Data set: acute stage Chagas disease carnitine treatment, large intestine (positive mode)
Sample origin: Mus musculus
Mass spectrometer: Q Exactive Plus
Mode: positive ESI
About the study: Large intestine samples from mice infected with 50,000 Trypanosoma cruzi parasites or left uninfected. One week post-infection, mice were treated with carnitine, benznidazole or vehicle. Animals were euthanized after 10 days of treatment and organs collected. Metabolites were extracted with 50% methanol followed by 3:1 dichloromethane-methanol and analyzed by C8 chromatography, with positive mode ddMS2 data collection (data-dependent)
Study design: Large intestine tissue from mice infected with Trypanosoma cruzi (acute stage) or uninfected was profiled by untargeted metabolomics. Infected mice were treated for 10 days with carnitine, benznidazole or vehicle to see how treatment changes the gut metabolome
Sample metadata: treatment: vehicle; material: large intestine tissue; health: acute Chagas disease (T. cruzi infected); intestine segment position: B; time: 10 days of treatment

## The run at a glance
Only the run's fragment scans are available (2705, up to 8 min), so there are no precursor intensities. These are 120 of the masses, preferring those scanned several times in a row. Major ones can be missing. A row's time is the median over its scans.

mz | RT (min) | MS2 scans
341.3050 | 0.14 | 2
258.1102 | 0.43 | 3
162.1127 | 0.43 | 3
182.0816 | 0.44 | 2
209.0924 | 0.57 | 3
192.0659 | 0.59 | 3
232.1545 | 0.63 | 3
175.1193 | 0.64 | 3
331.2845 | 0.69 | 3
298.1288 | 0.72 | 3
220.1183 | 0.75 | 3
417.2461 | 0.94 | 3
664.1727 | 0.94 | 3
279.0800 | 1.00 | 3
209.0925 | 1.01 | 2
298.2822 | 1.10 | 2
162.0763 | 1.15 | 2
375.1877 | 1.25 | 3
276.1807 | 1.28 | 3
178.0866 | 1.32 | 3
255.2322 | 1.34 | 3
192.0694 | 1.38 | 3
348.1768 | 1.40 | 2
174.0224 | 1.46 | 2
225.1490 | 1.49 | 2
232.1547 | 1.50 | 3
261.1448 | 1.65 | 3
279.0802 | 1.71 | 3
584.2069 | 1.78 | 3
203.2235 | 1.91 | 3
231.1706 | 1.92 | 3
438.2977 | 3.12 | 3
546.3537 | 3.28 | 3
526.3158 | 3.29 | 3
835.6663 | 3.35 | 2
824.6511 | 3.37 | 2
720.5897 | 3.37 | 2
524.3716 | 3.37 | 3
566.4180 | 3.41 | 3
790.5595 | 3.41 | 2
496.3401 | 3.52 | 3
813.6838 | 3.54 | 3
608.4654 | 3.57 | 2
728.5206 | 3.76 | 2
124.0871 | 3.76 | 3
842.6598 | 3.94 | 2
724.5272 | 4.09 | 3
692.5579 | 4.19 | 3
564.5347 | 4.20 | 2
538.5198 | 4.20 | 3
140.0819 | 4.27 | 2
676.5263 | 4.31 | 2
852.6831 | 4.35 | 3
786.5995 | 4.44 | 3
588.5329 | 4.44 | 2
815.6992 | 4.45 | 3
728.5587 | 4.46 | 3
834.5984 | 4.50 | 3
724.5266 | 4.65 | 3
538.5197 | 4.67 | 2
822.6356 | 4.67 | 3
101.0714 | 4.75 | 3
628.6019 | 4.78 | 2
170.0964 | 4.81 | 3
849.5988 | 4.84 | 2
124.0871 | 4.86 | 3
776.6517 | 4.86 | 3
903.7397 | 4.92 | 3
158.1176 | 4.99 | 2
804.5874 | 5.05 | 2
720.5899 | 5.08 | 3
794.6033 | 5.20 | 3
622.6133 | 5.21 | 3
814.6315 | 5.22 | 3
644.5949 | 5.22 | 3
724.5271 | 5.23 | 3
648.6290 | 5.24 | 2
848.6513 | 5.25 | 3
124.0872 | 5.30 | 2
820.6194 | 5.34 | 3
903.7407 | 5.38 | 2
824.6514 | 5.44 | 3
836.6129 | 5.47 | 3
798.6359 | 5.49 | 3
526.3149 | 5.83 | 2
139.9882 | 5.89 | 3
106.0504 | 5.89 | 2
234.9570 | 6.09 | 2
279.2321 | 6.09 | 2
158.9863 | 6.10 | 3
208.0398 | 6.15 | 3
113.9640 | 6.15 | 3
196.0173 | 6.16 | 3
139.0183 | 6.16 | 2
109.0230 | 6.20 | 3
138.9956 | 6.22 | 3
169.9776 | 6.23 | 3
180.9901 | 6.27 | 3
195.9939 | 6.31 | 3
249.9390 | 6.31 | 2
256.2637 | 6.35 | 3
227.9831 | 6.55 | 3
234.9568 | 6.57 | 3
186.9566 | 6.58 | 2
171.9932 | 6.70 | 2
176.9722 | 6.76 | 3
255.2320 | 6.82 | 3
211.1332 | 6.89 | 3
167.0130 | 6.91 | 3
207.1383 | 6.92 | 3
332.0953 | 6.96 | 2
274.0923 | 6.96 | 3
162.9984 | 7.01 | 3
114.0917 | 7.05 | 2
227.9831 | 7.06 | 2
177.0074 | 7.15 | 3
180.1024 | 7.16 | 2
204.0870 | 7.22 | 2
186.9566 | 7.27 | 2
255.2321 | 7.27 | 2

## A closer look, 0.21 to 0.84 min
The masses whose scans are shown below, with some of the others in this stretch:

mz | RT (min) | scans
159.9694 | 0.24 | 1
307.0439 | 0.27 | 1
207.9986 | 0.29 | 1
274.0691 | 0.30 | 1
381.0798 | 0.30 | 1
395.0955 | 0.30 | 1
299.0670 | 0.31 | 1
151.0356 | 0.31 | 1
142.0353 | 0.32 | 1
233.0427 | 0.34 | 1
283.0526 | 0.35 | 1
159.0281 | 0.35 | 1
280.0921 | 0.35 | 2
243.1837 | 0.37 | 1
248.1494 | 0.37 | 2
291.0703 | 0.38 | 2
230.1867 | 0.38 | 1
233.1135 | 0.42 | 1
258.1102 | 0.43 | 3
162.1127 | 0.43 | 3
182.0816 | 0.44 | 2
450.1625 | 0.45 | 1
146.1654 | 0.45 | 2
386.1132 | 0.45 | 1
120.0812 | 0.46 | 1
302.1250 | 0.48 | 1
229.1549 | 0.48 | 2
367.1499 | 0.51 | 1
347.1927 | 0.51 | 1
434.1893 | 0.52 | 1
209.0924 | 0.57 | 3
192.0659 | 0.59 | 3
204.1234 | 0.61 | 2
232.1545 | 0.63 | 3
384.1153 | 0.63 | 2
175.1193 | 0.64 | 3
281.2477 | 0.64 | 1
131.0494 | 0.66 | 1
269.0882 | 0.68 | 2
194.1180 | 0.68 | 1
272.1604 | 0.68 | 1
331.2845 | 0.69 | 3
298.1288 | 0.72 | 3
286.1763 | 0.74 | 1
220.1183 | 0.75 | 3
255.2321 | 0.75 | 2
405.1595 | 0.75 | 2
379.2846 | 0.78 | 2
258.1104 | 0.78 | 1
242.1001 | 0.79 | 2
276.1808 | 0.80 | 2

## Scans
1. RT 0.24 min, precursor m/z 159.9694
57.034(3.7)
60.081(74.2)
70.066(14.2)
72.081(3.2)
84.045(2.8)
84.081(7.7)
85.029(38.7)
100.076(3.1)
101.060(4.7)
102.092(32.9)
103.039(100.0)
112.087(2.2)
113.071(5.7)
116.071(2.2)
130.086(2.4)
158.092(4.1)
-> Reads as inorganic or metal-containing ion. This scan alone may not settle the call.

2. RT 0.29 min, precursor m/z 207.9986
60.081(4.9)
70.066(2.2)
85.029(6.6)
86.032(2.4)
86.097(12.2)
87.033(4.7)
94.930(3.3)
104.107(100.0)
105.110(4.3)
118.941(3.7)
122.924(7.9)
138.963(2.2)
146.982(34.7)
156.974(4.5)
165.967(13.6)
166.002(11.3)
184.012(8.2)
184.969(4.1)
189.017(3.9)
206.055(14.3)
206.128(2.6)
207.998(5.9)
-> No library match. Formula: undetermined.

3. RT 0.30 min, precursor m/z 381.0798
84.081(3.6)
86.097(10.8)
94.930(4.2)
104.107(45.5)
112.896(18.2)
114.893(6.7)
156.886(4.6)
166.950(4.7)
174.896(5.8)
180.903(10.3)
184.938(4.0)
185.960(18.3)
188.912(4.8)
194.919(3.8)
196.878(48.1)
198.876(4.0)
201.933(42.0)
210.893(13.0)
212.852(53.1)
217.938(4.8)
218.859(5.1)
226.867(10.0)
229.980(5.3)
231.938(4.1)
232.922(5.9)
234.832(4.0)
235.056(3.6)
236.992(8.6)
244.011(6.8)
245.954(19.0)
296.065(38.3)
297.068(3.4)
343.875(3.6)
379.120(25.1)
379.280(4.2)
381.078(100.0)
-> Reads as inorganic or metal-containing ion.

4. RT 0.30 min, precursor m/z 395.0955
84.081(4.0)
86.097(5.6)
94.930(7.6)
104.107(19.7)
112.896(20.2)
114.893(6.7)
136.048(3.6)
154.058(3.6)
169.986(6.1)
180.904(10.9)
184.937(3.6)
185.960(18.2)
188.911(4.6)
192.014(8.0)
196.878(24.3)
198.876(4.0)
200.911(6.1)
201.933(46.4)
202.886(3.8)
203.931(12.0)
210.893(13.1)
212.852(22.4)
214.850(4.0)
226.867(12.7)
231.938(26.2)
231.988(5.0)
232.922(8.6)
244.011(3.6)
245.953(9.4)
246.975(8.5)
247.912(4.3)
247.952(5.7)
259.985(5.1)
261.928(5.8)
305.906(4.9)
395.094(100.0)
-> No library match. Formula: undetermined. Fragments with one fitting formula: 104.107 C5H14NO+, 86.097 C5H12N+, 84.081 C5H10N+. Commonly read as 104.107 (choline), though other structures fit.

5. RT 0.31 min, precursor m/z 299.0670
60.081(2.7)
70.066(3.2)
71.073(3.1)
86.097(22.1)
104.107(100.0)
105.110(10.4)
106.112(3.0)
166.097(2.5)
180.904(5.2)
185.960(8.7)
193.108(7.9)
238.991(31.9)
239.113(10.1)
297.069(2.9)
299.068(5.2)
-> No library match. Formula: undetermined. Fragments with one fitting formula: 86.097 C5H12N+. Commonly read as 86.097 (leucine or isoleucine immonium), though other structures fit.

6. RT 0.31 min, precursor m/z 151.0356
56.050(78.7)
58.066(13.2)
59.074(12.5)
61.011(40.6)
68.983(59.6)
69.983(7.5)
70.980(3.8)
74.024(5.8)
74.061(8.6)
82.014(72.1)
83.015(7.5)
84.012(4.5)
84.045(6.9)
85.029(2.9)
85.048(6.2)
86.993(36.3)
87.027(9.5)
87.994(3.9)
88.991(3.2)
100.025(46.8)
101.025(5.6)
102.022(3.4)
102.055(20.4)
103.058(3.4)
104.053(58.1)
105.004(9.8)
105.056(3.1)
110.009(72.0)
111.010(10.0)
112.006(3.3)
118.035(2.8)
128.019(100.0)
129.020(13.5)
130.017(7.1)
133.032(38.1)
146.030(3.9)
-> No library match. Formula: undetermined. Fragments with one fitting formula: 84.045 C4H6NO+, 74.024 C2H4NO2+.

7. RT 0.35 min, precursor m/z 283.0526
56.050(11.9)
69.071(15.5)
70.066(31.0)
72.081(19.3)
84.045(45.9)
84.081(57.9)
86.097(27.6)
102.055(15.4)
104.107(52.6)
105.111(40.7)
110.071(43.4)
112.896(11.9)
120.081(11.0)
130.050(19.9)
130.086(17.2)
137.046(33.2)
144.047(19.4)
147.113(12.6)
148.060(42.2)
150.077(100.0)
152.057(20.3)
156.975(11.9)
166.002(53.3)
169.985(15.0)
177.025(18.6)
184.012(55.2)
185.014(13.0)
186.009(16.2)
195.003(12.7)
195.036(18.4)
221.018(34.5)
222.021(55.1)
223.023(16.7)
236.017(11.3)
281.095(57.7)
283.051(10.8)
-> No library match. Formula: undetermined. Fragments with one fitting formula: 130.050 C5H8NO3+, 102.055 C4H8NO2+, 84.045 C4H6NO+, 72.081 C4H10N+, 70.066 C4H8N+, 69.071 C5H9+, 56.050 C3H6N+. Commonly read as 84.045 (glutamate or glutamine fragment), 70.066 (proline immonium), though other structures fit.

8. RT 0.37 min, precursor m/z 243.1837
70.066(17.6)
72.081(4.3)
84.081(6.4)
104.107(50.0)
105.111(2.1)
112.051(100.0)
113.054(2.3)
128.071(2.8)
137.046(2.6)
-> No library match. Formula: undetermined. Fragments with one fitting formula: 112.051 C4H6N3O+, 104.107 C5H14NO+, 84.081 C5H10N+, 70.066 C4H8N+. Commonly read as 104.107 (choline), 70.066 (proline immonium), though other structures fit.

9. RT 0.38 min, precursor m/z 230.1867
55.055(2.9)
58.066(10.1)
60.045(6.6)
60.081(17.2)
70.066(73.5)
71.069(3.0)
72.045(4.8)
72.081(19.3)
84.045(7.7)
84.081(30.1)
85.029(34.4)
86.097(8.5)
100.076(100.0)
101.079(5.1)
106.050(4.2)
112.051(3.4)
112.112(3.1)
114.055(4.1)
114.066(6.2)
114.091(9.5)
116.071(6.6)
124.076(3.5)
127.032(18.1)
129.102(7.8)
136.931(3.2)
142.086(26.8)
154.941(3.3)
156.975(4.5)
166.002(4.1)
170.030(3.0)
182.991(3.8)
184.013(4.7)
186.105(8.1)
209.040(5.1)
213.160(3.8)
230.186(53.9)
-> Best ion formula, uncertain: C11H24N3O2+.
Peak assignments: 230.186 precursor; 142.086 C7H12NO2+; 129.102 C6H13N2O+; 116.071 C5H10NO2+; 114.091 C6H12NO+; 114.066 C4H8N3O+; 114.055 C5H8NO2+; 100.076 C5H10NO+; 86.097 C5H12N+; 85.029 C4H5O2+; 84.081 C5H10N+; 84.045 C4H6NO+; 72.081 C4H10N+; 72.045 C3H6NO+; 70.066 C4H8N+; 60.081 C3H10N+; 60.045 C2H6NO+; 58.066 C3H8N+
Structure candidates for C11H24N3O2 [M]+, most likely first: CC(=O)NCCCCNC(=O)C[N+](C)(C)C (in silico): 0.14; something else: 0.86

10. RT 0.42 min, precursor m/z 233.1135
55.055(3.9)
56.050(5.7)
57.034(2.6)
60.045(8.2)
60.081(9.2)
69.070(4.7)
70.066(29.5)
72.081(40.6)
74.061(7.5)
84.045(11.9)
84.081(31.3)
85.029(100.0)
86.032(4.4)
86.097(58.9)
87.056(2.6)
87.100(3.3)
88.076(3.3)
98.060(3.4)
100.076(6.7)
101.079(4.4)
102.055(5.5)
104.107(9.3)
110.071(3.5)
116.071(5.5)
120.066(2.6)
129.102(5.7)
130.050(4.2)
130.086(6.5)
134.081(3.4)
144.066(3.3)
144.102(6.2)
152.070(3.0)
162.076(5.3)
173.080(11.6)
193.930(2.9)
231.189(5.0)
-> Ion C9H17N2O5+, likely [M+H]+ of C9H16N2O5; structure open.
Peak assignments: 173.080 C8H13O4+; 162.076 C6H12NO4+; 144.102 C7H14NO2+; 130.086 C6H12NO2+; 130.050 C5H8NO3+; 129.102 C6H13N2O+; 116.071 C5H10NO2+; 104.107 C5H14NO+; 102.055 C4H8NO2+; 100.076 C5H10NO+; 86.097 C5H12N+; 85.029 C4H5O2+; 84.081 C5H10N+; 84.045 C4H6NO+; 74.061 C3H8NO+; 72.081 C4H10N+; 70.066 C4H8N+; 69.070 C5H9+; 60.081 C3H10N+; 60.045 C2H6NO+; 56.050 C3H6N+

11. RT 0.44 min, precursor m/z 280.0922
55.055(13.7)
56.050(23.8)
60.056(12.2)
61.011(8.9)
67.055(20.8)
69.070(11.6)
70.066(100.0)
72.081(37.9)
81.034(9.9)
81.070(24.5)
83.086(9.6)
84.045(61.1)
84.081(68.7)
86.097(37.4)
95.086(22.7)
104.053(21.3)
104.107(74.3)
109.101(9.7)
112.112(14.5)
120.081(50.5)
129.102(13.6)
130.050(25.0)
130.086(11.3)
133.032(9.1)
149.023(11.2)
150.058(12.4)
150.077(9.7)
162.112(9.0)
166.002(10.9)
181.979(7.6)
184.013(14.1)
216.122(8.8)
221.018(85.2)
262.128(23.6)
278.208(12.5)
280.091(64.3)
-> Likely Glycero-3-phosphocholine, C[N+](C)(C)CCOP(=O)([O-])OCC(O)CO (C8H20NO6P, [M+Na]+). Class: Glycerophospholipids. This scan alone may not settle the call.
Peak assignments: 280.091 precursor; 221.018 C5H11NaO6P+ from *CCOP(=O)([O-])OCC(O)CO; 162.112 C7H16NO3+; 130.086 C6H12NO2+; 130.050 C5H8NO3+; 120.081 C8H10N+; 112.112 C7H14N+; 109.101 C8H13+; 104.107 C5H14NO+ choline; 95.086 C7H11+; 86.097 C5H12N+; 84.081 C5H10N+; 84.045 C4H6NO+; 83.086 C6H11+; 81.070 C6H9+; 81.034 C5H5O+; 72.081 C4H10N+; 70.066 C4H8N+; 69.070 C5H9+; 67.055 C5H7+; 56.050 C3H6N+; 55.055 C4H7+
Structure candidates for C8H20NO6P [M+Na]+, most likely first: Glycero-3-phosphocholine, C[N+](C)(C)CCOP(=O)([O-])OCC(O)CO: 0.76; beta-glycerylphosphocholine, C[N+](C)(C)CCOP(=O)([O-])OC(CO)CO: 0.11; something else: 0.13

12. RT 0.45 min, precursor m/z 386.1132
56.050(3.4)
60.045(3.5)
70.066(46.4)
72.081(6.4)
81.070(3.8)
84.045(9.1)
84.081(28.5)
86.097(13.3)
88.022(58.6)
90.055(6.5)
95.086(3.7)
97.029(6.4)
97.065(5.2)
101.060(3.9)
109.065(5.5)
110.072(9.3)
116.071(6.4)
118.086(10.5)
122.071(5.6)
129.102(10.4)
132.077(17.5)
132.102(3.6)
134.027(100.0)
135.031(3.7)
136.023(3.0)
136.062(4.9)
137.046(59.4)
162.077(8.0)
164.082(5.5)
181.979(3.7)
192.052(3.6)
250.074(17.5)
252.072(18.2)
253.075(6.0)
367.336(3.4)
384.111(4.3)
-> Likely NC(CCSCC1OC(n2cnc3c(O)ncnc32)C(O)C1O)C(=O)O (C14H19N5O6S, [M+H]+). Class: 5'-deoxyribonucleosides.
Peak assignments: 252.072 C9H10N5O4+; 164.082 C8H10N3O+; 136.062 C5H6N5+; 134.027 C4H8NO2S+ from *SCCC(N)C(=O)O; 132.077 C4H10N3O2+; 129.102 C6H13N2O+; 122.071 C6H8N3+; 118.086 C5H12NO2+; 116.071 C5H10NO2+; 110.072 C5H8N3+; 109.065 C7H9O+; 97.065 C6H9O+; 97.029 C5H5O2+; 90.055 C3H8NO2+; 88.022 C3H6NS+; 86.097 C5H12N+; 84.081 C5H10N+; 84.045 C4H6NO+; 72.081 C4H10N+; 70.066 C4H8N+
Structure candidates for C14H19N5O6S [M+H]+, most likely first: NC(CCSCC1OC(n2cnc3c(O)ncnc32)C(O)C1O)C(=O)O: 0.73; something else: 0.27

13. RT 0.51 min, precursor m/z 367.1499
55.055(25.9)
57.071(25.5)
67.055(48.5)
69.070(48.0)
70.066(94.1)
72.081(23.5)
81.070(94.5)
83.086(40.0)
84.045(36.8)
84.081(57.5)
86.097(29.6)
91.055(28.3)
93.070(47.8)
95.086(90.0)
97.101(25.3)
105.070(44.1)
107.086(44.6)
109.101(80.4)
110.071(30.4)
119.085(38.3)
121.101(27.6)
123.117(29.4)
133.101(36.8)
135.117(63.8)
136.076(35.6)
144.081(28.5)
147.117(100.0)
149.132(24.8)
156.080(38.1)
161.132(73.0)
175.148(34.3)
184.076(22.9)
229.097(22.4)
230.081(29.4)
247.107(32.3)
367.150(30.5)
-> Best ion formula, uncertain: C17H23N2O7+. This scan alone may not settle the call.
Peak assignments: 367.150 precursor; 247.107 C13H15N2O3+; 230.081 C13H12NO3+; 229.097 C13H13N2O2+; 184.076 C12H10NO+; 175.148 C13H19+; 161.132 C12H17+; 149.132 C11H17+; 147.117 C11H15+; 144.081 C10H10N+; 136.076 C8H10NO+; 135.117 C10H15+; 133.101 C10H13+; 123.117 C9H15+; 121.101 C9H13+; 119.085 C9H11+; 109.101 C8H13+; 107.086 C8H11+; 105.070 C8H9+; 97.101 C7H13+; 95.086 C7H11+; 93.070 C7H9+; 91.055 C7H7+; 86.097 C5H12N+; 84.081 C5H10N+; 84.045 C4H6NO+; 83.086 C6H11+; 81.070 C6H9+; 72.081 C4H10N+; 70.066 C4H8N+; 69.070 C5H9+; 67.055 C5H7+; 57.071 C4H9+; 55.055 C4H7+

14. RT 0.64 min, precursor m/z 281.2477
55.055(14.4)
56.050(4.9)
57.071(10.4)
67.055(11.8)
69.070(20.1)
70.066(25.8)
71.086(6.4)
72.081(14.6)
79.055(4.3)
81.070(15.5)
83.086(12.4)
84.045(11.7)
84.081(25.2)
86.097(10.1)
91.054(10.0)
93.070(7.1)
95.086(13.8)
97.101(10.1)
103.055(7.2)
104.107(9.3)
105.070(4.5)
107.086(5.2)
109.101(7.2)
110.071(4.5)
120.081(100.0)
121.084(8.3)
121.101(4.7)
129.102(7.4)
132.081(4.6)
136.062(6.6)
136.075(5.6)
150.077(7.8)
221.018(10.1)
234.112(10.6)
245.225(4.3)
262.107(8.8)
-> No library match. Formula: undetermined. Fragments with one fitting formula: 109.101 C8H13+, 107.086 C8H11+, 97.101 C7H13+, 95.086 C7H11+, 93.070 C7H9+, 83.086 C6H11+, 81.070 C6H9+, 72.081 C4H10N+, 71.086 C5H11+, 70.066 C4H8N+, 69.070 C5H9+, 67.055 C5H7+, 57.071 C4H9+, 55.055 C4H7+. Commonly read as 70.066 (proline immonium), though other structures fit.

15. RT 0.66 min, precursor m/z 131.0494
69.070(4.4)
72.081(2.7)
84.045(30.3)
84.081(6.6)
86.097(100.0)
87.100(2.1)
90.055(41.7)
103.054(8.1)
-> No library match. Formula: undetermined. Fragments with one fitting formula: 103.054 C8H7+, 84.081 C5H10N+.

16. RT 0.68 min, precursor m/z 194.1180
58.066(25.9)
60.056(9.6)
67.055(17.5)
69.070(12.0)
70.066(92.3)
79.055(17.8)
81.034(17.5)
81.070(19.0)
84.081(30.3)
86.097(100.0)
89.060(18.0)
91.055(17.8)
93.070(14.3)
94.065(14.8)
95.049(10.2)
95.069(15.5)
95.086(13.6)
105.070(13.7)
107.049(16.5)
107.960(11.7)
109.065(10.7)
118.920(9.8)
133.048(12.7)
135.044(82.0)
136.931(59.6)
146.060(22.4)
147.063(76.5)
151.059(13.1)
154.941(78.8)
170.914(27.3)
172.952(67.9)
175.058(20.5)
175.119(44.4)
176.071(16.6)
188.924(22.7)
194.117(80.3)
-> Composition C11H16NO2+; not identified further.
Peak assignments: 194.117 precursor; 146.060 C9H8NO+; 135.044 C8H7O2+; 109.065 C7H9O+; 107.049 C7H7O+; 105.070 C8H9+; 95.086 C7H11+; 95.049 C6H7O+; 94.065 C6H8N+; 93.070 C7H9+; 91.055 C7H7+; 86.097 C5H12N+; 84.081 C5H10N+; 81.070 C6H9+; 81.034 C5H5O+; 79.055 C6H7+; 70.066 C4H8N+; 69.070 C5H9+; 67.055 C5H7+; 58.066 C3H8N+
Structure candidates for C11H15NO2 [M+H]+, most likely first: 2-(3,4-dihydro-2H-1,5-benzodioxepin-4-yl)ethanamine, NCCC1CCOc2ccccc2O1: 0.05; 5-ethyl-4-(furan-3-yl)-4-methylpyrrolidin-2-one, CCC1NC(=O)CC1(C)c1ccoc1: 0.05; 1-(2,3-dihydro-1,4-benzodioxin-3-yl)-N-methylethanamine, CNC(C)C1COc2ccccc2O1: 0.04; CNCC1CCOc2ccccc2O1: 0.04; something else: 0.82

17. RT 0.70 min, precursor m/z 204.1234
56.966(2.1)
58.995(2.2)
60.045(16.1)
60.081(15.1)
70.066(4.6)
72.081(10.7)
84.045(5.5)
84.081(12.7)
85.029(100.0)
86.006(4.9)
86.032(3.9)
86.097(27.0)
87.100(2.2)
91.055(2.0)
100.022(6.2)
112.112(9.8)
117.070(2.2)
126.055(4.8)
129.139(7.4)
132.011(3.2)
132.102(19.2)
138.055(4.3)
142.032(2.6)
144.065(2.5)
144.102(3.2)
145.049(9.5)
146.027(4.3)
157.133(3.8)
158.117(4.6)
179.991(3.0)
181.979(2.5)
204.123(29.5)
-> Composition C9H18NO4+; not identified further.
Peak assignments: 204.123 precursor; 158.117 C8H16NO2+; 145.049 C6H9O4+; 138.055 C7H8NO2+; 132.102 C6H14NO2+; 126.055 C6H8NO2+; 112.112 C7H14N+; 86.097 C5H12N+; 85.029 C4H5O2+; 84.081 C5H10N+; 84.045 C4H6NO+; 72.081 C4H10N+; 70.066 C4H8N+; 60.081 C3H10N+; 60.045 C2H6NO+

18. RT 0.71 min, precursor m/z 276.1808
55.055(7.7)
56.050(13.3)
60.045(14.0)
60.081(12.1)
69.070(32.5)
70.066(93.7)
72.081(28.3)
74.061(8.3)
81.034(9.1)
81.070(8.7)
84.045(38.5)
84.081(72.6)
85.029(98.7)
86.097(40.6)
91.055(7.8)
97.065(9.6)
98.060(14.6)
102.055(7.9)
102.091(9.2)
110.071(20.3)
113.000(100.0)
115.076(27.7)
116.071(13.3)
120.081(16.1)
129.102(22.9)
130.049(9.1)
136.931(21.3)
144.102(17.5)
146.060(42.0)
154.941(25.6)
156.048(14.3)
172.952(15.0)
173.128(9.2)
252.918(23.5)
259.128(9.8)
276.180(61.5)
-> Level 3: CAR 6:0;O | C13H25NO5 | [M+H]+.
Peak assignments: 276.180 precursor; 146.060 C9H8NO+; 144.102 C7H14NO2+; 130.049 C5H8NO3+; 120.081 C8H10N+; 116.071 C5H10NO2+; 115.076 C6H11O2+; 102.091 C5H12NO+; 102.055 C4H8NO2+; 98.060 C5H8NO+; 97.065 C6H9O+; 91.055 C7H7+; 86.097 C5H12N+; 85.029 C4H5O2+; 84.081 C5H10N+; 84.045 C4H6NO+; 81.070 C6H9+; 81.034 C5H5O+; 74.061 C3H8NO+; 72.081 C4H10N+; 70.066 C4H8N+; 69.070 C5H9+; 60.081 C3H10N+; 60.045 C2H6NO+; 56.050 C3H6N+; 55.055 C4H7+

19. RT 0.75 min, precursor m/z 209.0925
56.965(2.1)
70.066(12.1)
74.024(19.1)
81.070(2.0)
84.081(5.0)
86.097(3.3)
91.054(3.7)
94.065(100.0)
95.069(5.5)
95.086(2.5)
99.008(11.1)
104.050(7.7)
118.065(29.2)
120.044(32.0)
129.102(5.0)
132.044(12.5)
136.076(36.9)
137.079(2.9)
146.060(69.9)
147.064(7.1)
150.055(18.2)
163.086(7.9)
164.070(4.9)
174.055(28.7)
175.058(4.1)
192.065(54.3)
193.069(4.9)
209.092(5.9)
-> [M+H]+, C10H12N2O3, Nc1ccccc1C(=O)CC(N)C(=O)O, Kynurenine [level 2]. Class: Organic oxygen compounds > Organooxygen compounds.
Peak assignments: 209.092 precursor; 192.065 C10H10NO3+; 174.055 C10H8NO2+; 164.070 C9H10NO2+; 163.086 C9H11N2O+; 150.055 C8H8NO2+; 146.060 C9H8NO+; 136.076 C8H10NO+ from *CC(=O)c1ccccc1N; 132.044 C8H6NO+; 120.044 C7H6NO+ from *C(=O)c1ccccc1N; 118.065 C8H8N+; 104.050 C7H6N+; 99.008 C4H3O3+; 94.065 C6H8N+ from *c1ccccc1N; 74.024 C2H4NO2+

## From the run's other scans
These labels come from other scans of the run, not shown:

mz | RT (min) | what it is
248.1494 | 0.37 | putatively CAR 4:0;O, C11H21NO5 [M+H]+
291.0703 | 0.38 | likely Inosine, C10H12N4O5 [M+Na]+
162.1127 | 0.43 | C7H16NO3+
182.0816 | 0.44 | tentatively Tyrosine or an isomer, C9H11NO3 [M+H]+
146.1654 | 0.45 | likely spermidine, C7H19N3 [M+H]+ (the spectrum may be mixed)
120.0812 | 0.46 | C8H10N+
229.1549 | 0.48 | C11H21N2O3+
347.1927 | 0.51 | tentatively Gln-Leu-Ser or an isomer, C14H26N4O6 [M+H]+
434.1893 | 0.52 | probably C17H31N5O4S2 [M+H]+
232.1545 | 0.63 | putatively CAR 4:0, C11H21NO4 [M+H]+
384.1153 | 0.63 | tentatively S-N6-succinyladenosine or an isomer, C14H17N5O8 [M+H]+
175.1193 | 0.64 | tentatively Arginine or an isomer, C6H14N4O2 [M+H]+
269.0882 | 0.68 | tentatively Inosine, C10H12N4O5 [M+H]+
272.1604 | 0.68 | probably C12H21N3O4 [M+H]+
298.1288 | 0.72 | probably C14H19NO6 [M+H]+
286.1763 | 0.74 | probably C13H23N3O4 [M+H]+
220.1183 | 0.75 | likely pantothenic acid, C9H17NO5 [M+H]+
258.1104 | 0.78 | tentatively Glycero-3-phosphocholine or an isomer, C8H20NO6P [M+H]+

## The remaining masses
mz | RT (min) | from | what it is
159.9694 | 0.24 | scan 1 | probably an inorganic or metal-containing ion
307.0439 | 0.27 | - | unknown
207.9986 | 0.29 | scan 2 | unknown
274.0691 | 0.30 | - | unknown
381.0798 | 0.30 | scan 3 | probably an inorganic or metal-containing ion
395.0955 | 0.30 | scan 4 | unknown
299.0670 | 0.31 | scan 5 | unknown
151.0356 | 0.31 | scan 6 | unknown
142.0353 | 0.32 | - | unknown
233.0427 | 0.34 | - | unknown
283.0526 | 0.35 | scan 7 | unknown
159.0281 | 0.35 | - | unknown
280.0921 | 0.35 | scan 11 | likely Glycero-3-phosphocholine, C8H20NO6P [M+Na]+
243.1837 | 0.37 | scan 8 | unknown
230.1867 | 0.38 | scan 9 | tentatively C11H24N3O2+
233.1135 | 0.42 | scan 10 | probably C9H16N2O5 [M+H]+
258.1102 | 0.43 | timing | probably [M+H]+ of the molecule that gives 280.0921 (likely Glycero-3-phosphocholine)
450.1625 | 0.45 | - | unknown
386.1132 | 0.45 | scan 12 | likely NC(CCSCC1OC(n2cnc3c(O)ncnc32)C(O)C1O)C(=O)O, C14H19N5O6S [M+H]+
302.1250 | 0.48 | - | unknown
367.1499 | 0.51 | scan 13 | tentatively C17H23N2O7+
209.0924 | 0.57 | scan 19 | putatively Kynurenine, C10H12N2O3 [M+H]+
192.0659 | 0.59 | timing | probably [M+H-NH3]+ of the molecule that gives 209.0924 (putatively Kynurenine)
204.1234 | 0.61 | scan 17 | C9H18NO4+
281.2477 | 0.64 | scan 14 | unknown
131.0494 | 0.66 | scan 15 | unknown
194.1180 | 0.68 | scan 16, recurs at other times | C11H16NO2+ (perhaps background, or a peak's tail)
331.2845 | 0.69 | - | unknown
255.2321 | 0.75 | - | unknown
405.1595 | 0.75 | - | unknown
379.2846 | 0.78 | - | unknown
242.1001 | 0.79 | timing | probably [M+Na]+ of the molecule that gives 220.1183 (likely pantothenic acid)
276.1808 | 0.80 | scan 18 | CAR 6:0;O, C13H25NO5 [M+H]+

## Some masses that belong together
- At 0.35 min, 2 masses probably come from one molecule, likely Glycero-3-phosphocholine (C8H20NO6P): 280.0921 [M+Na]+ and 258.1102 [M+H]+.
- At 0.57 min, 2 masses probably come from one molecule, putatively Kynurenine (C10H12N2O3): 209.0924 [M+H]+ and 192.0659 [M+H-NH3]+.
- At 0.75 min, 2 masses probably come from one molecule, likely pantothenic acid (C9H17NO5): 220.1183 [M+H]+ and 242.1001 [M+Na]+.